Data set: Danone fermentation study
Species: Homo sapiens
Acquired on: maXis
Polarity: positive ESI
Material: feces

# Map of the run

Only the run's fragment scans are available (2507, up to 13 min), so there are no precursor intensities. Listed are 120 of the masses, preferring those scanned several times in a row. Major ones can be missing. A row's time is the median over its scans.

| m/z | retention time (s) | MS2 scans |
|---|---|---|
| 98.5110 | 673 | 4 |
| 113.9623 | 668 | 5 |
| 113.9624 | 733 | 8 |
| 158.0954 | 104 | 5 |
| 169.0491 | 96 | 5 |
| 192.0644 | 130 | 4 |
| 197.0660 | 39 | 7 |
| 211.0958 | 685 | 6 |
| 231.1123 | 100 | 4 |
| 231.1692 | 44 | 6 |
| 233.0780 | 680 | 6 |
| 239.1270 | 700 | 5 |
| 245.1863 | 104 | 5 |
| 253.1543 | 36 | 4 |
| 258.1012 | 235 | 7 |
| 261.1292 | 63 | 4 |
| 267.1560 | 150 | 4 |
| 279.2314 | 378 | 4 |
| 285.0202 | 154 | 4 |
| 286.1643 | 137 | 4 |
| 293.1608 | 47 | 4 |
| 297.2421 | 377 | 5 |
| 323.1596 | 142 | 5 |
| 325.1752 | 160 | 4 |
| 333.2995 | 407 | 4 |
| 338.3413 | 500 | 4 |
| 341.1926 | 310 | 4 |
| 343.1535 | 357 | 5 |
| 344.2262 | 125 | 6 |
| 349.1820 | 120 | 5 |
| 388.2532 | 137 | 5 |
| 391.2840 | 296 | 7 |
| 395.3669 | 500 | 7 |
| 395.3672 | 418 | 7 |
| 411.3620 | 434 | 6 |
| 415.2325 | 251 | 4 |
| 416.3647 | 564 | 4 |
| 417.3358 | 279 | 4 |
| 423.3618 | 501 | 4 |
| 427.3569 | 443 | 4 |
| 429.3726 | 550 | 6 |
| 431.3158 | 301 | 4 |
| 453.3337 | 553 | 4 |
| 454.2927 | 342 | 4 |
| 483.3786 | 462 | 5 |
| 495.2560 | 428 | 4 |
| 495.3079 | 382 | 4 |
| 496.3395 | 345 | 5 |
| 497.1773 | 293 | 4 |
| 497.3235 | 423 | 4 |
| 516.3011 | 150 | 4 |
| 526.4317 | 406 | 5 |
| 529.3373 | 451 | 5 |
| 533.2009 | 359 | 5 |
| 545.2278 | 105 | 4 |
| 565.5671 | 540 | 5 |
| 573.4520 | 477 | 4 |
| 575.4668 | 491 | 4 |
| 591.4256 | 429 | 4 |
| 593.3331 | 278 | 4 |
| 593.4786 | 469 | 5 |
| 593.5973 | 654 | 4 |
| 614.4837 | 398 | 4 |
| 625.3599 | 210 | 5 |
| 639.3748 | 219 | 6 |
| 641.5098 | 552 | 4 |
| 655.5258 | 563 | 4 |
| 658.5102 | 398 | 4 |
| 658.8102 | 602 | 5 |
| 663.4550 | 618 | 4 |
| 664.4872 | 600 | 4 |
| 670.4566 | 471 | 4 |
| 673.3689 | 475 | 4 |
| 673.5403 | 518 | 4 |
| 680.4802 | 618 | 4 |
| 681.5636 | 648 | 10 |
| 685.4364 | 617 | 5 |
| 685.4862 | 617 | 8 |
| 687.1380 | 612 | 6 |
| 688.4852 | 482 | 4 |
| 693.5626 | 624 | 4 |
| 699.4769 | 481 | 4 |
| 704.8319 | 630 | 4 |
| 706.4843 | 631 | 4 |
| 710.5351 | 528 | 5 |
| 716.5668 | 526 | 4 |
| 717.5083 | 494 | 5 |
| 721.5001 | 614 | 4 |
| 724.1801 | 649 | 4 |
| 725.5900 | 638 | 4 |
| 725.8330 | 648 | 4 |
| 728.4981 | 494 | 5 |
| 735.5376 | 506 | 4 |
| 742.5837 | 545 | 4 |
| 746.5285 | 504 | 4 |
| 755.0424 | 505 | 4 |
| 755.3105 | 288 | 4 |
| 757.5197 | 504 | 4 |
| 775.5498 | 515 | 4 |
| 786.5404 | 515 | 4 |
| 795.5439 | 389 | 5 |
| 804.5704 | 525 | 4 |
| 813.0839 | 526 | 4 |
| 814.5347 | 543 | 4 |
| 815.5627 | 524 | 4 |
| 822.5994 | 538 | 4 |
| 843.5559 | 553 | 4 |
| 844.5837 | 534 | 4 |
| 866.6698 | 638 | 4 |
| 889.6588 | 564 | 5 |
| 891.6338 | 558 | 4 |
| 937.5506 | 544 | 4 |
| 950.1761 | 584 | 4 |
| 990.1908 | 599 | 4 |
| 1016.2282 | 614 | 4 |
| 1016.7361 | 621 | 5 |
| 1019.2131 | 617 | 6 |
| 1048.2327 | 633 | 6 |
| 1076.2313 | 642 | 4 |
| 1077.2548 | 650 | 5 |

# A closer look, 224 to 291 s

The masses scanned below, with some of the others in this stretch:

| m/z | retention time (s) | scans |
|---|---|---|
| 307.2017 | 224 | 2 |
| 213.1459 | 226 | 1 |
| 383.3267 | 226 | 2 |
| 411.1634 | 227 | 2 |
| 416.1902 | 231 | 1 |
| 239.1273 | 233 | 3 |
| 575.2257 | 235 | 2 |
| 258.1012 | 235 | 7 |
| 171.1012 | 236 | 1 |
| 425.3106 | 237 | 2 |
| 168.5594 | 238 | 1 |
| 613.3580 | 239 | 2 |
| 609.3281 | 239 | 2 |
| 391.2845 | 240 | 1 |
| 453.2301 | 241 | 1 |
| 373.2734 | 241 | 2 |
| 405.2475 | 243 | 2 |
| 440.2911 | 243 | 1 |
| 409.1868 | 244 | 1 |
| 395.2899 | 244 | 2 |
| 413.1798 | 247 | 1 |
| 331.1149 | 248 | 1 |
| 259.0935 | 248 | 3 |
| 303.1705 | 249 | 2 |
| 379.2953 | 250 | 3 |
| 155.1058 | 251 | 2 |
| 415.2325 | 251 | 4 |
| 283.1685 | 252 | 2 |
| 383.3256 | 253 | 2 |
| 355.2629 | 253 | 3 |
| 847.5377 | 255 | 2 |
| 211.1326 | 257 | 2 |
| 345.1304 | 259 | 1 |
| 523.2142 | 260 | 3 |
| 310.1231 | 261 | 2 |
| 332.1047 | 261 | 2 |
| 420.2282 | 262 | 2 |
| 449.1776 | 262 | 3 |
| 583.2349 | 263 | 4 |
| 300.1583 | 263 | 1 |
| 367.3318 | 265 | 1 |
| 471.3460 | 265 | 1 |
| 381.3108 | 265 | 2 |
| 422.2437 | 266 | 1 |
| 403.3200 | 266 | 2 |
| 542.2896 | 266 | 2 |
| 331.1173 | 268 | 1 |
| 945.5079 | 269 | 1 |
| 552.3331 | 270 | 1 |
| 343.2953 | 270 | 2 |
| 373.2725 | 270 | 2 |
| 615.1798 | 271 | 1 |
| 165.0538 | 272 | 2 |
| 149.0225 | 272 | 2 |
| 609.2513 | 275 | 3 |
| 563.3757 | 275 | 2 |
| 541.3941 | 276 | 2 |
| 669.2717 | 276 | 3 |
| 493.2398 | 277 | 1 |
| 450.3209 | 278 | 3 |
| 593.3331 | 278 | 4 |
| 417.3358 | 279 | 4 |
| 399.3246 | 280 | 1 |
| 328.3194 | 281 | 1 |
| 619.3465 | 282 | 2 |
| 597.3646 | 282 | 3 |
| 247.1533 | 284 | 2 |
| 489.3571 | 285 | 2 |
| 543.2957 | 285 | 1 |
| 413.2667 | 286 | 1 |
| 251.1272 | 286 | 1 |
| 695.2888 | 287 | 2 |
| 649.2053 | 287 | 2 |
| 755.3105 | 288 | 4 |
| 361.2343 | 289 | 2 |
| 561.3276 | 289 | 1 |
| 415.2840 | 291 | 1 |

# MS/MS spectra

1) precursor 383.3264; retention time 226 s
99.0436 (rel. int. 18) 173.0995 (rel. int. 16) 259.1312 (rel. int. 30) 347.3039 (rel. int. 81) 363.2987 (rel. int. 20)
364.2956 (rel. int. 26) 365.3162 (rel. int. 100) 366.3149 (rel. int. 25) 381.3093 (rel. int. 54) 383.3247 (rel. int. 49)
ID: Tentative composition C22H43N2O3+.

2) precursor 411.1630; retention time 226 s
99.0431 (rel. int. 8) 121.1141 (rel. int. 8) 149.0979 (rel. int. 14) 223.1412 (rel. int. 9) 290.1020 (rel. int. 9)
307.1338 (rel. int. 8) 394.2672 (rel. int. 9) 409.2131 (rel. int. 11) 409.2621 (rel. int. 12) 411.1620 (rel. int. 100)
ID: Tentative composition C18H28NaO9+. This scan alone may not settle the call.

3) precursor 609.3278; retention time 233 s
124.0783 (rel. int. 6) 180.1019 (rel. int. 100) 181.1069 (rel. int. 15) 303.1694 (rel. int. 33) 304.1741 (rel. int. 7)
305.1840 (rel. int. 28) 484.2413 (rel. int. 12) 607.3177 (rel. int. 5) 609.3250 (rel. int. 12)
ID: Ion C33H45N4O7+, likely [M+H]+ of C33H44N4O7; structure open. Class: Tetrapyrroles and derivatives.
Assigned peaks: 484.2413 C26H34N3O6+ | 305.1840 C17H25N2O3+ | 303.1694 C17H23N2O3+ | 180.1019 C10H14NO2+

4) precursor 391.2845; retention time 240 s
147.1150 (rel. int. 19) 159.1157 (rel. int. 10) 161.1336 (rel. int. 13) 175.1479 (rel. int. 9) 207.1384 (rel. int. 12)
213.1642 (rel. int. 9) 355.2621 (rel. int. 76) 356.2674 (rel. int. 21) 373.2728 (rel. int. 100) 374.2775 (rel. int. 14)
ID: Composition C24H39O4+; not identified further.
Assigned peaks: 373.2728 C24H37O3+ | 355.2621 C24H35O2+ | 175.1479 C13H19+ | 159.1157 C12H15+
Structure candidates, most likely first: 6% 3beta-Hydroxy-11-oxo-5beta-cholan-24-oic Acid, CC(CCC(=O)O)C1CCC2C3CCC4CC(O)CCC4(C)C3C(=O)CC12C as [M+H]+ | 4% cholic acid, CC(CCC(=O)O)C1CCC2C3C(O)CC4CC(O)CCC4(C)C3CC(O)C12C as [M+H-H2O]+ | 4% 3a,7k-chenodeoxy-cholic-acid, CC(CCC(=O)O)C1CCC2C3C(=O)CC4CC(O)CCC4(C)C3CCC12C as [M+H]+ | 86% none of these

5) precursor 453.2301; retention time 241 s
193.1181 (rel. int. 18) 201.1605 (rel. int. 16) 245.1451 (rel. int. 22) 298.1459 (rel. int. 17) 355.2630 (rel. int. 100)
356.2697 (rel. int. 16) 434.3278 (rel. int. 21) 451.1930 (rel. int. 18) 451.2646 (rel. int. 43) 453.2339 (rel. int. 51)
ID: No annotation.

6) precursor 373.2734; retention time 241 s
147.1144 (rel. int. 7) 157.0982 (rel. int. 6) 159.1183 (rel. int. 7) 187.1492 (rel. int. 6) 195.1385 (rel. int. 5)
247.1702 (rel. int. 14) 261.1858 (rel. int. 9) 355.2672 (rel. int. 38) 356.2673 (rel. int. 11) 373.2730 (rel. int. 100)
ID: Composition C24H37O3+; not identified further.

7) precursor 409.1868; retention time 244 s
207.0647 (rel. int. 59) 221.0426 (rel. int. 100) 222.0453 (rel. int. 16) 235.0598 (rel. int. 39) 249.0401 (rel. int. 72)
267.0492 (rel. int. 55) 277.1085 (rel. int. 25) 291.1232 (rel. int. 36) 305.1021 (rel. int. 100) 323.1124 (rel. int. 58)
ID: Ion C21H29O8+, likely [M+H]+ of C21H28O8; structure open.
Assigned peaks: 323.1124 C16H19O7+ | 267.0492 C12H11O7+ | 235.0598 C12H11O5+ | 221.0426 C11H9O5+ | 207.0647 C11H11O4+

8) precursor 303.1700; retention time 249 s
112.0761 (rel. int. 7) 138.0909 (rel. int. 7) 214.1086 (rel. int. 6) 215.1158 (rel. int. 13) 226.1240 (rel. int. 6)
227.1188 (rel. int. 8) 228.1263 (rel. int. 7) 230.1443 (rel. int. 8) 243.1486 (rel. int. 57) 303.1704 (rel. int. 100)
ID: Ion C17H23N2O3+, likely [M+H]+ of C17H22N2O3; structure open.
Assigned peaks: 303.1704 C17H23N2O3+ (precursor) | 243.1486 C15H19N2O+ | 215.1158 C13H15N2O+ | 214.1086 C13H14N2O+• | 138.0909 C8H12NO+

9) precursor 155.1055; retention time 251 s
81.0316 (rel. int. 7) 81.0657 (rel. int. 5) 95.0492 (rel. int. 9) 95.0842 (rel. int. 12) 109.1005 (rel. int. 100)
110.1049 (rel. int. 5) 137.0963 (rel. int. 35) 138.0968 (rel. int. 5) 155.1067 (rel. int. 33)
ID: Mass differences fit CH2O2 to 109.1005, C2H4O2 to 95.0842. Small ions: 109.1005 C8H13+, 95.0842 C7H11+, 95.0492 C6H7O+.

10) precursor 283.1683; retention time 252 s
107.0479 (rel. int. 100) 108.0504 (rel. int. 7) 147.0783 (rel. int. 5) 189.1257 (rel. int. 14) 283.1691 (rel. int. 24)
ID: Composition C19H23O2+; not identified further.
Assigned peaks: 283.1691 C19H23O2+ (precursor) | 189.1257 C13H17O+ | 107.0479 C7H7O+
Structure candidates for C19H24O3 [M+H-H2O]+, most likely first: 10% Centrolobol, Oc1ccc(CCCCC(O)CCc2ccc(O)cc2)cc1 | 90% none of these

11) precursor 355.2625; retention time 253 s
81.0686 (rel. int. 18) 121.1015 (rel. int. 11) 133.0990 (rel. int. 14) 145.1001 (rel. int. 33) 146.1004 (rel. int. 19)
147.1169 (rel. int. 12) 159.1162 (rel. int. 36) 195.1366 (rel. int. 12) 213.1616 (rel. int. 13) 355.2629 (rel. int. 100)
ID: Composition C24H35O2+; not identified further. Class: Steroids and steroid derivatives.
Assigned peaks: 355.2629 C24H35O2+ (precursor) | 213.1616 C16H21+ | 195.1366 C12H19O2+ | 159.1162 C12H15+ | 147.1169 C11H15+ | 145.1001 C11H13+ | 121.1015 C9H13+ | 81.0686 C6H9+

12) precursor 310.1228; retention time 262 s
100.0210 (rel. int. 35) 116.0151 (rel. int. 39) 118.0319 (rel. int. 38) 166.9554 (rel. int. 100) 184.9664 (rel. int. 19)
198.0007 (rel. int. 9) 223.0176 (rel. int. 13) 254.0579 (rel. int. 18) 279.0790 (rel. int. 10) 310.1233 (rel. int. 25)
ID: Ion C12H25NO4PS+, likely [M+H]+ of C12H24NO4PS; structure open.
Assigned peaks: 310.1233 C12H25NO4PS+ (precursor) | 279.0790 C11H20O4PS+ | 223.0176 C7H12O4PS+ | 166.9554 C3H4O4PS+ | 118.0319 C4H8NOS+ | 116.0151 C4H6NOS+ | 100.0210 C4H6NS+

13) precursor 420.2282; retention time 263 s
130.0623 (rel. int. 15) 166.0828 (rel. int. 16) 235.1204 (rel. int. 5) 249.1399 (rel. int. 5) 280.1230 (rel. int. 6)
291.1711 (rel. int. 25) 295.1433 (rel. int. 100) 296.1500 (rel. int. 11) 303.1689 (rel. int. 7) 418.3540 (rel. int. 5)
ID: Tentative composition C25H30N3O3+.
Assigned peaks: 303.1689 C17H23N2O3+ | 296.1500 C18H20N2O2+• | 295.1433 C18H19N2O2+ | 291.1711 C19H21N3+•

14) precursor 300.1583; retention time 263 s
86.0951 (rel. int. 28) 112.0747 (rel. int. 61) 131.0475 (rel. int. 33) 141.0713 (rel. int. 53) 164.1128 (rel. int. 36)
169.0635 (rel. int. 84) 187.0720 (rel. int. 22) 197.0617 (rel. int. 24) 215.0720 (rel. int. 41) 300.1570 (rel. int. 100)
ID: Tentative composition C18H22NO3+.

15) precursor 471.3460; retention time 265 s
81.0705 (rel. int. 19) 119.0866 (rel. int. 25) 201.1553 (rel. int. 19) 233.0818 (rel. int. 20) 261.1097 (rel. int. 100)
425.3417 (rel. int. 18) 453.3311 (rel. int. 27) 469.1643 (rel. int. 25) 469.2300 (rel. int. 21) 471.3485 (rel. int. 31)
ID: Composition C30H47O4+; not identified further.

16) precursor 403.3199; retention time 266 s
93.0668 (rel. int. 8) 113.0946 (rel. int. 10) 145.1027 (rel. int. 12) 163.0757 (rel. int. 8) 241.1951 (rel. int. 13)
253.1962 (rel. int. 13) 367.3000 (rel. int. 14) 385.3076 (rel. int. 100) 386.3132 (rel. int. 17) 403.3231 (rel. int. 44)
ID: Ion C26H43O3+, likely [M+H]+ of C26H42O3; structure open.
Assigned peaks: 403.3231 C26H43O3+ (precursor) | 385.3076 C26H41O2+ | 241.1951 C18H25+ | 113.0946 C7H13O+
Structure candidates for C26H42O3 [M+H]+, most likely first: 9% CC(=O)C12CCCCC1CC1C3CC(C)C4(O)CC(O)CCC4(C)C3CCC12C | 5% CC(CCCC(C)(C)O)C1CCC2C(=CC=C3CC(O)CCC3=O)CCCC21C | 86% none of these

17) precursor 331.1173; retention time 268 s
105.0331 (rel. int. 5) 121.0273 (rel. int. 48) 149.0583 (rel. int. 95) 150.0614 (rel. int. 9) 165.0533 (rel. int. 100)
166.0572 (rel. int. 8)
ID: Ion C18H19O6+, likely [M+H]+ of C18H18O6; structure open.
Assigned peaks: 165.0533 C9H9O3+ | 149.0583 C9H9O2+ | 121.0273 C7H5O2+ | 105.0331 C7H5O+
Structure candidates for C18H18O6 [M+H]+, most likely first: 15% O=C(OCCOCCOC(=O)c1ccc(O)cc1)c1ccccc1 (in silico) | 3% O=C(OCCOCCOC(=O)c1ccccc1O)c1ccccc1 (in silico) | 82% none of these

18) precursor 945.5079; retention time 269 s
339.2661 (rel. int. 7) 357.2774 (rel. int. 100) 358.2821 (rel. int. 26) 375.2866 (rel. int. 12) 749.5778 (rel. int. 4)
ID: Composition C48H81O14S2+; not identified further. Class: Steroids and steroid derivatives.
Assigned peaks: 375.2866 C24H39O3+ | 357.2774 C24H37O2+ | 339.2661 C24H35O+
Structure candidates for C24H40O7S [2M+H]+, most likely first: 13% Ursodeoxycholic acid 3-sulfate, CC(CCC(=O)O)C1CCC2C3C(O)CC4CC(OS(=O)(=O)O)CCC4(C)C3CCC12C | 12% CC(CCC(=O)O)C1CCC2C3CCC4CC(OS(=O)(=O)O)CCC4(C)C3CC(O)C12C | 6% deoxycholic acid 12-sulfate, CC(CCC(=O)O)C1CCC2C3CCC4CC(O)CCC4(C)C3CC(OS(=O)(=O)O)C12C | 4% Chenodeoxycholic acid sulfate, CC(CCC(=O)O)C1CCC2C3C(OS(=O)(=O)O)CC4CC(O)CCC4(C)C3CCC12C | 65% none of these

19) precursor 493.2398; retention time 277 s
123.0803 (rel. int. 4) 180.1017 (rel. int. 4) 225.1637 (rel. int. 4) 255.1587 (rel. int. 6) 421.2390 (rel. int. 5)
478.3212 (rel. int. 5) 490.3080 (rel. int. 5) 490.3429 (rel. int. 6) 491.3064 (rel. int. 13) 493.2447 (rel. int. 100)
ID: Small ions: 123.0803 C8H11O+.

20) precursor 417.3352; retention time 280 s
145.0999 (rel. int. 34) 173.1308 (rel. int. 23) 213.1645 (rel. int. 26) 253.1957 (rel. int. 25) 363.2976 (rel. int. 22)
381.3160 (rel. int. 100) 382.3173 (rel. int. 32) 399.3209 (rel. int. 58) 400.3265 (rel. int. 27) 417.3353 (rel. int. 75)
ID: Composition C27H45O3+; not identified further.

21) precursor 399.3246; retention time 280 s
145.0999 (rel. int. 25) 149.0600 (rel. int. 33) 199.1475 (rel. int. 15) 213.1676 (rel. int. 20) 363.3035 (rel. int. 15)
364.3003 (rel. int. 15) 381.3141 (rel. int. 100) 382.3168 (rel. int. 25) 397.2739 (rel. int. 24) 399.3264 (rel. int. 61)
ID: Small ions: 145.0999 C11H13+.

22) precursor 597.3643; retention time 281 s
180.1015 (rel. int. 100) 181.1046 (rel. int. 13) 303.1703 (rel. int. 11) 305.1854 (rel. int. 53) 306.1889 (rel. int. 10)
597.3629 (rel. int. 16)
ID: [M+H]+ of C33H48N4O6, probably Stercobilinogen, CCC1C(=O)NC(Cc2[nH]c(Cc3[nH]c(CC4NC(=O)C(C)C4CC)c(C)c3CCC(=O)O)c(CCC(=O)O)c2C)C1C.
Assigned peaks: 597.3629 C33H49N4O6+ (precursor) | 305.1854 C17H25N2O3+ | 303.1703 C17H23N2O3+ | 180.1015 C10H14NO2+
Structure candidates for C33H48N4O6 [M+H]+, most likely first: 72% Stercobilinogen, CCC1C(=O)NC(Cc2[nH]c(Cc3[nH]c(CC4NC(=O)C(C)C4CC)c(C)c3CCC(=O)O)c(CCC(=O)O)c2C)C1C | 28% none of these

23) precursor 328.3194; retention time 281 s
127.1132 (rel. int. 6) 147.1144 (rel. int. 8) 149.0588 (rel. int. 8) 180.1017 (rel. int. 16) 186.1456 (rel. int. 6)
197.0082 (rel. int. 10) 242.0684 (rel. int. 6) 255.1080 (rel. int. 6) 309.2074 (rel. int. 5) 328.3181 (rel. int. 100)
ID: Tentative composition C20H42NO2+. This scan alone may not settle the call.

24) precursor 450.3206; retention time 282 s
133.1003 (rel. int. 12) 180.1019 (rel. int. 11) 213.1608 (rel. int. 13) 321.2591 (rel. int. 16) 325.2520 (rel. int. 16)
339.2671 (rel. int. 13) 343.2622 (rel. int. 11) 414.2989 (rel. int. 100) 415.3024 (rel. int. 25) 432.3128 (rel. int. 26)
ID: Composition C26H44NO5+; not identified further. Class: Steroids and steroid derivatives.
Assigned peaks: 414.2989 C26H40NO3+ | 343.2622 C23H35O2+ | 339.2671 C24H35O+ | 325.2520 C23H33O+ | 180.1019 C10H14NO2+ | 133.1003 C10H13+

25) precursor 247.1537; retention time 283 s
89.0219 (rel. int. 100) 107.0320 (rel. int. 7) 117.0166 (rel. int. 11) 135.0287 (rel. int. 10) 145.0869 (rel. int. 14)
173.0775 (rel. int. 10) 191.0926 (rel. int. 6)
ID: Ion C12H23O5+, likely [M+H]+ of C12H22O5; structure open. This scan alone may not settle the call.
Assigned peaks: 135.0287 C4H7O5+ | 117.0166 C4H5O4+ | 89.0219 C3H5O3+
Structure candidates for C12H22O5 [M+H]+, most likely first: 17% dibutyl (s)-malate, CCCCOC(=O)CC(O)C(=O)OCCCC | 5% butyl 2-(2-butoxy-2-oxoethoxy)acetate, CCCCOC(=O)COCC(=O)OCCCC | 78% none of these

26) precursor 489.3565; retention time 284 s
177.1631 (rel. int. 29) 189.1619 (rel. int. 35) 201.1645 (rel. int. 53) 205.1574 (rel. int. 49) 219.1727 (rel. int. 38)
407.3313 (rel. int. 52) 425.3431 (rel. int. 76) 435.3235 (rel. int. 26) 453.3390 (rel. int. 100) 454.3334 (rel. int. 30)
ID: Composition C30H49O5+; not identified further. This scan alone may not settle the call.

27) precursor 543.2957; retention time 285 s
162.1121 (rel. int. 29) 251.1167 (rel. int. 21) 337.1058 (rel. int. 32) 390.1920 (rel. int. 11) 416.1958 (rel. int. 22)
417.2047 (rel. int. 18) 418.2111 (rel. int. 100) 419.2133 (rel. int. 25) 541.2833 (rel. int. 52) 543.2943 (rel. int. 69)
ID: Small ions: 162.1121 C7H16NO3+.

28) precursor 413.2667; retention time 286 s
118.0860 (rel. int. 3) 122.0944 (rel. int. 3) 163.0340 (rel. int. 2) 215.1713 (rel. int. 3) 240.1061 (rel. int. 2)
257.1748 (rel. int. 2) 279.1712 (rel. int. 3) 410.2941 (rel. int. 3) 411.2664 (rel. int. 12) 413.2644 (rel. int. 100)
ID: Tentative composition C24H38NaO4+. This scan alone may not settle the call.

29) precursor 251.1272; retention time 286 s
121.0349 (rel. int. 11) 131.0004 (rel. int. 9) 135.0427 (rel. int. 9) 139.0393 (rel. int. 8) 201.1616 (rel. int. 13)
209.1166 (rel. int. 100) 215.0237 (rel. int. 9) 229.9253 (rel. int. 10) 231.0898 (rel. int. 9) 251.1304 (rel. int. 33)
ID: Tentative composition C14H19O4+.
Assigned peaks: 209.1166 C12H17O3+ | 135.0427 C8H7O2+
Structure candidates, most likely first: 25% CCCCCc1oc(CCC(=O)O)c(C(=O)O)c1C as [M+H-H2O]+ | 5% (6-acetyloxy-2,7-dimethylocta-2,6-dien-4-yn-3-yl) acetate, CC(=O)OC(C#CC(OC(C)=O)=C(C)C)=C(C)C as [M+H]+ | 3% Trichorin B, COc1ccc(C=C(C)C)c(OC(C)=O)c1OC as [M+H]+ | 67% none of these

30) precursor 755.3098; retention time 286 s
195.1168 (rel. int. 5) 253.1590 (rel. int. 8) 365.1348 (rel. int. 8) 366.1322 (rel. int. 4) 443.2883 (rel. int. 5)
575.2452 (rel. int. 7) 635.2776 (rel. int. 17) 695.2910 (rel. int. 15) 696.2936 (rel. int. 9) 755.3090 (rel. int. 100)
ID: Tentative composition C34H52NaO17+. This scan alone may not settle the call.

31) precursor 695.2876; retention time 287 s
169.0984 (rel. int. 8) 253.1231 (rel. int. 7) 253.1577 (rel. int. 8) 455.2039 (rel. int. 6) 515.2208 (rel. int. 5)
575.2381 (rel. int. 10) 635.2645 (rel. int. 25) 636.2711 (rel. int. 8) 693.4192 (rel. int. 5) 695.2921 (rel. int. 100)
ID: Mass differences fit C2H4O2 to 635.2645, C6H12O6 to 515.2208.

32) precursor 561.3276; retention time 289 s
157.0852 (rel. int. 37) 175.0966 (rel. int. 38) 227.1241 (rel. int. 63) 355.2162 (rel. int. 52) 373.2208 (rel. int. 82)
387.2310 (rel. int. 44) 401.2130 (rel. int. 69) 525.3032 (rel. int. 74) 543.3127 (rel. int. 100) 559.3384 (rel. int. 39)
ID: Tentative composition C28H49O11+. This scan alone may not settle the call.

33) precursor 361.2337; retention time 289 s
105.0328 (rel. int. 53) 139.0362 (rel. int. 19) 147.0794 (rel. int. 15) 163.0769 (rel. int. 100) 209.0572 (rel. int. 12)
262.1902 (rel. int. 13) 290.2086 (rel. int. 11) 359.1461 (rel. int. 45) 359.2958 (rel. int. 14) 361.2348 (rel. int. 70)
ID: Tentative composition C20H34NaO4+. This scan alone may not settle the call.

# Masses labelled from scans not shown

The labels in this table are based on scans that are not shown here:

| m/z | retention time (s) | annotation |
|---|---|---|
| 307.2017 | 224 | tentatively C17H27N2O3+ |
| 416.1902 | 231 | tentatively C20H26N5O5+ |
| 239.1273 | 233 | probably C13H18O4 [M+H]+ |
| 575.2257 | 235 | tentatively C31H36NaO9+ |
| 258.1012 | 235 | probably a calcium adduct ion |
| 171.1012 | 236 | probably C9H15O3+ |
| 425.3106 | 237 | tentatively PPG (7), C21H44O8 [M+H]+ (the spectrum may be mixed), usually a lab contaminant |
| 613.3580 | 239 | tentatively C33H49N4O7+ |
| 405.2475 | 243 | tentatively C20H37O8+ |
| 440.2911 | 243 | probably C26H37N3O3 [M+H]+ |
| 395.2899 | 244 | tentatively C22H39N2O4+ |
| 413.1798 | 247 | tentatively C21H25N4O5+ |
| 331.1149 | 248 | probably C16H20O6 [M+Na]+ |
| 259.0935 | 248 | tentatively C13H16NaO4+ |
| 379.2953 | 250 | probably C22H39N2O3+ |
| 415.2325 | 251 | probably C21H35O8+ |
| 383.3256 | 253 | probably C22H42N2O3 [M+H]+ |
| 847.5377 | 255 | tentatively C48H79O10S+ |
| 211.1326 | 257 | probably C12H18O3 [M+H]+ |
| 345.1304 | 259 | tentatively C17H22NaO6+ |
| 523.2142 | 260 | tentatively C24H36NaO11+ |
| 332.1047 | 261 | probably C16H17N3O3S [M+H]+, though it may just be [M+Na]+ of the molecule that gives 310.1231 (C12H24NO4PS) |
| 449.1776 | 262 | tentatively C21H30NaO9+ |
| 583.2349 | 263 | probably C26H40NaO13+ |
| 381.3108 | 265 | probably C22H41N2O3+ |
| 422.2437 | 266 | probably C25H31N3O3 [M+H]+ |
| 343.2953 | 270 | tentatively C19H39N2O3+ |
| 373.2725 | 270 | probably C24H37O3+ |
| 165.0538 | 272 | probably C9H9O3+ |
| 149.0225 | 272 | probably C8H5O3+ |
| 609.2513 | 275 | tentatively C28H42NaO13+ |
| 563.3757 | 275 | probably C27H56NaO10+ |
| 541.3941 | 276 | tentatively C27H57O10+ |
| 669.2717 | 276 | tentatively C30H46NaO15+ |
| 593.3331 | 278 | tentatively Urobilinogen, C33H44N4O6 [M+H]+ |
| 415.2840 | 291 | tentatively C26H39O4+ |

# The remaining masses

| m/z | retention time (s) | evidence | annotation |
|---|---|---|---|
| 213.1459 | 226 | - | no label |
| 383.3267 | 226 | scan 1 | tentatively C22H43N2O3+ |
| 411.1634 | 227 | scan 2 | tentatively C18H28NaO9+ |
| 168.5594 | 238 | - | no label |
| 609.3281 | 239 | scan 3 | probably C33H44N4O7 [M+H]+ |
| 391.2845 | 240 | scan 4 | C24H39O4+ |
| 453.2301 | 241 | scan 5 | no label |
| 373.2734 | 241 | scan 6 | probably C24H37O3+ |
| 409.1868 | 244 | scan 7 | probably C21H28O8 [M+H]+ |
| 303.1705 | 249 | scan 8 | probably C17H22N2O3 [M+H]+ |
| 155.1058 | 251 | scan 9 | no label |
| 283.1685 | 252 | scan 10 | C19H23O2+ |
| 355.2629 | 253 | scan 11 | C24H35O2+ |
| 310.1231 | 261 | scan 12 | probably C12H24NO4PS [M+H]+ |
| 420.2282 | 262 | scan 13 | tentatively C25H30N3O3+ |
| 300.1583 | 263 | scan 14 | tentatively C18H22NO3+ |
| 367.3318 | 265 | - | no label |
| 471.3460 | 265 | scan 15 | probably C30H47O4+ |
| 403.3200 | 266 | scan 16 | probably C26H42O3 [M+H]+ |
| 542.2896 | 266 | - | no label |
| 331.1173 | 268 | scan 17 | probably C18H18O6 [M+H]+ |
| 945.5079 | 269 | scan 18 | C48H81O14S2+ |
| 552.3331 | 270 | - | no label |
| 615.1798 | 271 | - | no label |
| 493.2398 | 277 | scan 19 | no label |
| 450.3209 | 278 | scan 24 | C26H44NO5+ |
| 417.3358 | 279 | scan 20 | probably C27H45O3+ |
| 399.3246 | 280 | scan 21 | no label |
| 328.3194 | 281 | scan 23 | tentatively C20H42NO2+ |
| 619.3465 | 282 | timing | probably [M+Na]+ of the molecule that gives 597.3646 (likely Stercobilinogen) |
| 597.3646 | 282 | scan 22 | likely Stercobilinogen, C33H48N4O6 [M+H]+ |
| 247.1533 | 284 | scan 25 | probably C12H22O5 [M+H]+ |
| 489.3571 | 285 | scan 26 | probably C30H49O5+ |
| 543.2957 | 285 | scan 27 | no label |
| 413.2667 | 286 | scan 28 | tentatively C24H38NaO4+ |
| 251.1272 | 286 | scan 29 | tentatively C14H19O4+ |
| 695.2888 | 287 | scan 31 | no label |
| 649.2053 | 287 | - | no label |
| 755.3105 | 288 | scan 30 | tentatively C34H52NaO17+ |
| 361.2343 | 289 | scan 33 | tentatively C20H34NaO4+ |
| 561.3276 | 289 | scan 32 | tentatively C28H49O11+ |

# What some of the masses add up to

- At 282 s, 2 masses probably come from one molecule, likely Stercobilinogen (C33H48N4O6): 597.3646 [M+H]+ and 619.3465 [M+Na]+.